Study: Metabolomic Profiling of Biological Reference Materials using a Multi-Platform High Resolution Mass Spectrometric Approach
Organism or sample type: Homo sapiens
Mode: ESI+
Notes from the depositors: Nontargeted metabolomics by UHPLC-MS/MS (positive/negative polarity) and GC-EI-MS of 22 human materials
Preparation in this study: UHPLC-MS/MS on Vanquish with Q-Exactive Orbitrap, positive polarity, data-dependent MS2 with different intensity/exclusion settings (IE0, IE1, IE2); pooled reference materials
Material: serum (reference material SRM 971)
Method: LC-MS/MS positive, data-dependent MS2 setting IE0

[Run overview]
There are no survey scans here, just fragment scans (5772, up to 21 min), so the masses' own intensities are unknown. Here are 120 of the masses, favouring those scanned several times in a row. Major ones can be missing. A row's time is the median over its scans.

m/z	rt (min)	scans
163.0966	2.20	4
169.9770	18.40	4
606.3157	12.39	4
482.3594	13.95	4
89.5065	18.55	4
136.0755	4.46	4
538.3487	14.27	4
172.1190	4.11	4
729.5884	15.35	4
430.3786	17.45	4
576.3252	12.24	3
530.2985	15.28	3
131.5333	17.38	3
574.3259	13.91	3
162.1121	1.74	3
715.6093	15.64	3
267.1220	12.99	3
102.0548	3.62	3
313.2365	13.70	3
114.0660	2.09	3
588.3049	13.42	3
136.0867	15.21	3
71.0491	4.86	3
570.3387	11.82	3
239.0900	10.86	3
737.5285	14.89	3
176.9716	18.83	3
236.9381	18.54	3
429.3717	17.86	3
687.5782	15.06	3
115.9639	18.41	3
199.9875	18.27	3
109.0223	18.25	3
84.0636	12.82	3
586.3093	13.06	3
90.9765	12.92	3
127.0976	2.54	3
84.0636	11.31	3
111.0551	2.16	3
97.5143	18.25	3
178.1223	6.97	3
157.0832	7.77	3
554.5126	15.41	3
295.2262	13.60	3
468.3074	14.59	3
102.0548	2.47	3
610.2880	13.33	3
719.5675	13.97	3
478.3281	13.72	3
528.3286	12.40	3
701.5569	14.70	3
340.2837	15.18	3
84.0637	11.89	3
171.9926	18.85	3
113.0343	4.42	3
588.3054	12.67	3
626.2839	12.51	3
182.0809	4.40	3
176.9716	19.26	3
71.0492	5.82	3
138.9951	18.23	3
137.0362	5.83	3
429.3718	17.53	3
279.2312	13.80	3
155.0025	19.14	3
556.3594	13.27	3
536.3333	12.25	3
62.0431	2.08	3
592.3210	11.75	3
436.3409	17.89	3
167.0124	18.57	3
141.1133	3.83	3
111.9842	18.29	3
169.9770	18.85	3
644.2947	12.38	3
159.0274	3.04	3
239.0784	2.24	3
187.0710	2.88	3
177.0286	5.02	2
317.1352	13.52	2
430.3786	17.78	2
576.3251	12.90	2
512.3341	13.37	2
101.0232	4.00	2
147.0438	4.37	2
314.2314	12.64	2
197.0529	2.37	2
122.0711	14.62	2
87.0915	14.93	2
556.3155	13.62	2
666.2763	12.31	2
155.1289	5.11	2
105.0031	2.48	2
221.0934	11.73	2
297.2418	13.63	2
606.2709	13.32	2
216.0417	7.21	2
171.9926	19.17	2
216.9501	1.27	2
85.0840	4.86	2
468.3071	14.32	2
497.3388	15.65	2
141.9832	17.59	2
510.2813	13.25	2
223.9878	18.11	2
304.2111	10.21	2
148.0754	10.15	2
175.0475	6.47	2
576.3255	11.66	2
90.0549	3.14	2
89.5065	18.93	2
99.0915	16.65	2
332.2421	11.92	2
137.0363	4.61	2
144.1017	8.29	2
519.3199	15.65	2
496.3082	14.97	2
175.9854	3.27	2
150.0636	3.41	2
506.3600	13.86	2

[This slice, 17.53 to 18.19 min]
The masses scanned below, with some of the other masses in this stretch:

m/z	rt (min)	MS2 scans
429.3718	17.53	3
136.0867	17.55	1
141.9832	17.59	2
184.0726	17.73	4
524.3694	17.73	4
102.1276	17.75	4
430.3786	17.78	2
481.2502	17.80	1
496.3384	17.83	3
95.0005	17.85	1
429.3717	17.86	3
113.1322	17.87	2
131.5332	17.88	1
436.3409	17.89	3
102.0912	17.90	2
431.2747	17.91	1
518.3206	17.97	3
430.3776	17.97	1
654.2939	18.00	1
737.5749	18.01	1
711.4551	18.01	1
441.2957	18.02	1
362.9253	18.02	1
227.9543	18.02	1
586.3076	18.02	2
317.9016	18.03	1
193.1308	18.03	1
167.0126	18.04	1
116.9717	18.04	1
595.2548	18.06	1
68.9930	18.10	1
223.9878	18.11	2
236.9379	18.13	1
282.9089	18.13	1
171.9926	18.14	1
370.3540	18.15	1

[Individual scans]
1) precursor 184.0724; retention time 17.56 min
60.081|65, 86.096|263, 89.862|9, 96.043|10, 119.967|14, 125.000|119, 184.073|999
Composition C5H15NO4P+; not identified further. May be an in-source fragment.
Peaks:
  184.073: C5H15NO4P+ (precursor)
  125.000: C2H6O4P+ (C3H9N lost)
  86.096: C5H12N+ (H3PO4 lost)
  60.081: C3H10N+

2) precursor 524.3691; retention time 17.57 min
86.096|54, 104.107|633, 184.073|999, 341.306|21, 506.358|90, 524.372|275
Level 3: LPC 18:0 | C26H54NO7P | [M+H]+.
Peaks:
  524.372: C26H55NO7P+ (precursor)
  506.358: C26H53NO6P+ (H2O lost)
  184.073: C5H15NO4P+
  104.107: C5H14NO+
  86.096: C5H12N+

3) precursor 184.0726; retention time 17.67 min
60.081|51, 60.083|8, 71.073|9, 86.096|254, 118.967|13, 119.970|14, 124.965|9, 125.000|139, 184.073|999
Composition C5H15NO4P+; not identified further. May be an in-source fragment.
Peaks:
  184.073: C5H15NO4P+ (precursor)
  125.000: C2H6O4P+ (C3H9N lost)
  86.096: C5H12N+ (H3PO4 lost)
  60.081: C3H10N+

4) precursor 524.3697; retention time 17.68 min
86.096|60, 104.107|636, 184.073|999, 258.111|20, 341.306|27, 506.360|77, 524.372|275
LPC 18:0, C26H54NO7P, [M+H]+; lysophosphatidylcholine by its class-specific fragments. Branching and the place of the chain on the backbone are not determined.
Peaks:
  524.372: C26H55NO7P+ (precursor)
  506.360: C26H53NO6P+ (H2O lost)
  184.073: C5H15NO4P+
  104.107: C5H14NO+
  86.096: C5H12N+

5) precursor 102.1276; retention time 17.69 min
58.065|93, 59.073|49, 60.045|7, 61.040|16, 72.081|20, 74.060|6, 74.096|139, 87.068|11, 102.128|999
Composition C6H16N+; not identified further. Class: Organonitrogen compounds.
Peaks:
  102.128: C6H16N+ (precursor)
  74.096: C4H12N+ (C2H4 lost)
  72.081: C4H10N+ (C2H6 lost)
  58.065: C3H8N+ (C3H8 lost)

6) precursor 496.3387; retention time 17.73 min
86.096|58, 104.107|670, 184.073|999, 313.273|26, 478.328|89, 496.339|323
Lipid: LPC 16:0 (C24H50NO7P, [M+H]+). Branching and the place of the chain on the backbone are not determined.
Peaks:
  496.339: C24H51NO7P+ (precursor)
  478.328: C24H49NO6P+ (H2O lost)
  184.073: C5H15NO4P+
  104.107: C5H14NO+
  86.096: C5H12N+

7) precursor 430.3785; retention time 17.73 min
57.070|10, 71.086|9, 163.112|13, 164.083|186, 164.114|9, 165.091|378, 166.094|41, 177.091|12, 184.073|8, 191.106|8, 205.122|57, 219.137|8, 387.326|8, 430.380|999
Formula: undetermined. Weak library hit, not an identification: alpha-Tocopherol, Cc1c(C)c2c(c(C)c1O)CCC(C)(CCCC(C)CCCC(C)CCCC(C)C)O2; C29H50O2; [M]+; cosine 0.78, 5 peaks.

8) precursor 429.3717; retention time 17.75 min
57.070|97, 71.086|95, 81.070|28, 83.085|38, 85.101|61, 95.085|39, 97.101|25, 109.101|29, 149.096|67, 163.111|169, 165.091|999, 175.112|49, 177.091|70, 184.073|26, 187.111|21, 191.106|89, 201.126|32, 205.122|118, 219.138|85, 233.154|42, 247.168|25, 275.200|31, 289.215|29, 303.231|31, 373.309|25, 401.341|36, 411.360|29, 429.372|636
Composition C29H49O2+; not identified further. Class: Prenol lipids.
Peaks:
  429.372: C29H49O2+ (precursor)
  233.154: C15H21O2+
  219.138: C14H19O2+
  205.122: C13H17O2+
  191.106: C12H15O2+
  177.091: C11H13O2+
  175.112: C12H15O+
  165.091: C10H13O2+
  163.111: C11H15O+
  149.096: C10H13O+
  85.101: C6H13+
  71.086: C5H11+
  57.070: C4H9+

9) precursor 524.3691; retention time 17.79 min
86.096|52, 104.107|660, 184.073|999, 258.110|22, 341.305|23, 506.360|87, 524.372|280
Fragments are those of a lysophosphatidylcholine. Mass fits LPC 18:0, C26H54NO7P, as [M+H]+. Branching and the place of the chain on the backbone are not determined.
Peaks:
  524.372: C26H55NO7P+ (precursor)
  506.360: C26H53NO6P+ (H2O lost)
  184.073: C5H15NO4P+
  104.107: C5H14NO+
  86.096: C5H12N+

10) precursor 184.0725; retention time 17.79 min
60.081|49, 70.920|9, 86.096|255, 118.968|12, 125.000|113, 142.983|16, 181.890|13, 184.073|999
Composition C5H15NO4P+; not identified further. May be an in-source fragment.
Peaks:
  184.073: C5H15NO4P+ (precursor)
  125.000: C2H6O4P+ (C3H9N lost)
  86.096: C5H12N+ (H3PO4 lost)
  60.081: C3H10N+

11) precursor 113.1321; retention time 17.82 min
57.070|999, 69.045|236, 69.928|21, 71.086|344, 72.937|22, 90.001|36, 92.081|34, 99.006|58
Composition C8H17+; not identified further.
Peaks:
  71.086: C5H11+ (C3H6 lost)
  57.070: C4H9+ (C4H8 lost)

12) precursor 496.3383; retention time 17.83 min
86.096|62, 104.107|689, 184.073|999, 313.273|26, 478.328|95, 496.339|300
Lipid: LPC 16:0 (C24H50NO7P, [M+H]+).
Peaks:
  496.339: C24H51NO7P+ (precursor)
  478.328: C24H49NO6P+ (H2O lost)
  184.073: C5H15NO4P+
  104.107: C5H14NO+
  86.096: C5H12N+

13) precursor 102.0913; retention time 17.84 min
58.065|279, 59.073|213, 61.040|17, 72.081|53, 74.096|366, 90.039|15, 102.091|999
Composition C5H12NO+; not identified further.
Peaks:
  102.091: C5H12NO+ (precursor)
  74.096: C4H12N+ (CO lost)
  72.081: C4H10N+ (CH2O lost)
  58.065: C3H8N+ (C2H4O lost)

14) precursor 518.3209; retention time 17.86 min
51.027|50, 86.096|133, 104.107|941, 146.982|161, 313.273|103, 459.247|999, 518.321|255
[M+Na]+ of LPC 16:0, C24H50NO7P; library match, given at the level the spectrum supports. Class: lysophosphatidylcholine.
Peaks:
  518.321: C24H50NNaO7P+ (precursor)
  459.247: C21H41NaO7P+ (C3H9N lost)
  313.273: C19H37O3+
  146.982: C2H5NaO4P+
  104.107: C5H14NO+
  86.096: C5H12N+

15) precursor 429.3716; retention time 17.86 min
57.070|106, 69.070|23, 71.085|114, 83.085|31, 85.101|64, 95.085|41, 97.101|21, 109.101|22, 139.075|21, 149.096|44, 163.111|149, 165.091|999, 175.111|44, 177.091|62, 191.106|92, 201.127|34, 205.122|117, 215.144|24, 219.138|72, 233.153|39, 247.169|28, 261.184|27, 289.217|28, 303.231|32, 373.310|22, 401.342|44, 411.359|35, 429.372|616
Composition C29H49O2+; not identified further. Class: Prenol lipids.
Peaks:
  429.372: C29H49O2+ (precursor)
  401.342: C27H45O2+ (C2H4 lost)
  219.138: C14H19O2+
  205.122: C13H17O2+
  191.106: C12H15O2+
  177.091: C11H13O2+
  175.111: C12H15O+
  165.091: C10H13O2+
  163.111: C11H15O+
  149.096: C10H13O+
  95.085: C7H11+
  85.101: C6H13+
  71.085: C5H11+
  57.070: C4H9+

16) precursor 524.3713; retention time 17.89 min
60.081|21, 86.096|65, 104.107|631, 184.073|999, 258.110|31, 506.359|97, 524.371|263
Level 3: LPC 18:0 | C26H54NO7P | [M+H]+.
Peaks:
  524.371: C26H55NO7P+ (precursor)
  506.359: C26H53NO6P+ (H2O lost)
  184.073: C5H15NO4P+
  104.107: C5H14NO+
  86.096: C5H12N+

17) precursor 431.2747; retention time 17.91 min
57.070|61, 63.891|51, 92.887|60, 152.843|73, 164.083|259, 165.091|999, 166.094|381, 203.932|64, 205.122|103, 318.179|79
Small ions: 165.091 C10H13O2+, 57.070 C4H9+. Ranked ion formulas (unconfirmed): C21H39N2O7+ 0.19. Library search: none.

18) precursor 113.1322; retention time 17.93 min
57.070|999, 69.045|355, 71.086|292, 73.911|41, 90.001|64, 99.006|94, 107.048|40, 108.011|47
Composition C8H17+; not identified further.
Peaks:
  71.086: C5H11+ (C3H6 lost)
  57.070: C4H9+ (C4H8 lost)

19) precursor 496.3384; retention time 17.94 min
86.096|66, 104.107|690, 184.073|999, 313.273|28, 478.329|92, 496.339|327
Fragments are those of a lysophosphatidylcholine. Mass fits LPC 16:0, C24H50NO7P, as [M+H]+.
Peaks:
  496.339: C24H51NO7P+ (precursor)
  478.329: C24H49NO6P+ (H2O lost)
  184.073: C5H15NO4P+
  104.107: C5H14NO+
  86.096: C5H12N+

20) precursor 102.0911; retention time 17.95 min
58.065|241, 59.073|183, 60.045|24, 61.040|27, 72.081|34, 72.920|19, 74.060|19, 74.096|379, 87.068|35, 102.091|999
Composition C5H12NO+; not identified further. Class: Organonitrogen compounds.
Peaks:
  102.091: C5H12NO+ (precursor)
  74.096: C4H12N+ (CO lost)
  74.060: C3H8NO+ (C2H4 lost)
  72.081: C4H10N+ (CH2O lost)
  60.045: C2H6NO+ (C3H6 lost)
  58.065: C3H8N+ (C2H4O lost)

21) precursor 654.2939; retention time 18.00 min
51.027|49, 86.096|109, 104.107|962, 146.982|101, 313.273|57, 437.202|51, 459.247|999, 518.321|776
Small ions: 104.107 C5H14NO+, 86.096 C5H12N+. Often a marker: 104.107 (choline); isomers are possible. Formula: undetermined. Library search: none.

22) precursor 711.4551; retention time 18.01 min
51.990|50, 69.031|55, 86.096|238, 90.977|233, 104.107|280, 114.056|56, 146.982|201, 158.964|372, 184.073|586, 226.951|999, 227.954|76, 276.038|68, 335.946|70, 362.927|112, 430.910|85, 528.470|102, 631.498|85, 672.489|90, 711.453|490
Small ions: 104.107 C5H14NO+, 86.096 C5H12N+. Often a marker: 104.107 (choline); isomers are possible. Formula: undetermined. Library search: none.

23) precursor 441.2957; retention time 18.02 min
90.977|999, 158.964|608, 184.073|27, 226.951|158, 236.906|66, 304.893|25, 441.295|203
Composition C26H42NaO4+; not identified further. This ion alone may not settle the call. Much of the strong signal is not assigned to this ion.

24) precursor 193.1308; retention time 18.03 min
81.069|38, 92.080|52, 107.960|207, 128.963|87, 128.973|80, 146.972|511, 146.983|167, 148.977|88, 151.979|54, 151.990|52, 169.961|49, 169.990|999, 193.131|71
Composition C9H18N2NaO+; not identified further. This ion alone may not settle the call. Much of the strong signal is not assigned to this ion.

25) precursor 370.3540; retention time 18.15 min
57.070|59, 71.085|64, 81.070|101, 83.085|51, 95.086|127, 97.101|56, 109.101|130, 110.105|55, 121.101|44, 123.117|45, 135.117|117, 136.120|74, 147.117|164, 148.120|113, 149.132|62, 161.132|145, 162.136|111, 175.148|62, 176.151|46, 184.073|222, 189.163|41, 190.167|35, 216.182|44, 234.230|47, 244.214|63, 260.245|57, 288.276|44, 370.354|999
Small ions: 161.132 C12H17+, 149.132 C11H17+, 147.117 C11H15+, 135.117 C10H15+, 123.117 C9H15+, 121.101 C9H13+, 109.101 C8H13+, 97.101 C7H13+, 95.086 C7H11+, 83.085 C6H11+, 81.070 C6H9+, 71.085 C5H11+, 57.070 C4H9+. Formula: undetermined. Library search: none.

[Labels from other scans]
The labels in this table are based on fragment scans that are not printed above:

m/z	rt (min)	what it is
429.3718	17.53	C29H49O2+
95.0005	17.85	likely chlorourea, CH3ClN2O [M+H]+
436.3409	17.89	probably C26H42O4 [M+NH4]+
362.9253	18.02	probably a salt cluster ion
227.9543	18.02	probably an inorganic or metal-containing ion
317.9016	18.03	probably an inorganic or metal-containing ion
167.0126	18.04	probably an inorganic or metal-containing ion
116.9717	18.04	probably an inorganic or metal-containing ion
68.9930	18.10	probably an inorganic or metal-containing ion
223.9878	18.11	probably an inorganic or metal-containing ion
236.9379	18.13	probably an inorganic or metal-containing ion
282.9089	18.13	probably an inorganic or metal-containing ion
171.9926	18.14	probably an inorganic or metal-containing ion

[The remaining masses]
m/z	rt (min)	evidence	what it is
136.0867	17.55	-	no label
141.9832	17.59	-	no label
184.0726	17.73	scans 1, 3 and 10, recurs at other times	C5H15NO4P+ (perhaps background, or a peak's tail)
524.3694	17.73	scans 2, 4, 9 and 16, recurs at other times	LPC 18:0, C26H54NO7P [M+H]+ (perhaps background, or a peak's tail)
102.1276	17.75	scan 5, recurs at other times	C6H16N+ (perhaps background, or a peak's tail)
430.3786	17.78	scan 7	no label
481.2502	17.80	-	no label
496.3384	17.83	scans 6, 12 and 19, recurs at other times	LPC 16:0, C24H50NO7P [M+H]+ (perhaps background, or a peak's tail)
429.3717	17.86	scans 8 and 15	C29H49O2+
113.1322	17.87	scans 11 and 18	C8H17+
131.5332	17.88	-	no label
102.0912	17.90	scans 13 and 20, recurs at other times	C5H12NO+ (perhaps background, or a peak's tail)
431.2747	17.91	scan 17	no label
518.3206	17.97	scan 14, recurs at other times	putatively LPC 16:0, C24H50NO7P [M+Na]+ (perhaps background, or a peak's tail)
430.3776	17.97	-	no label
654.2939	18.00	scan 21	no label
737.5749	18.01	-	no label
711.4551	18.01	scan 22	no label
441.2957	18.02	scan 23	probably C26H42NaO4+ (the spectrum may be mixed)
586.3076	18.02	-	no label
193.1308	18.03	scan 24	probably C9H18N2NaO+ (the spectrum may be mixed)
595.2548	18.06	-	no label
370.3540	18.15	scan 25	no label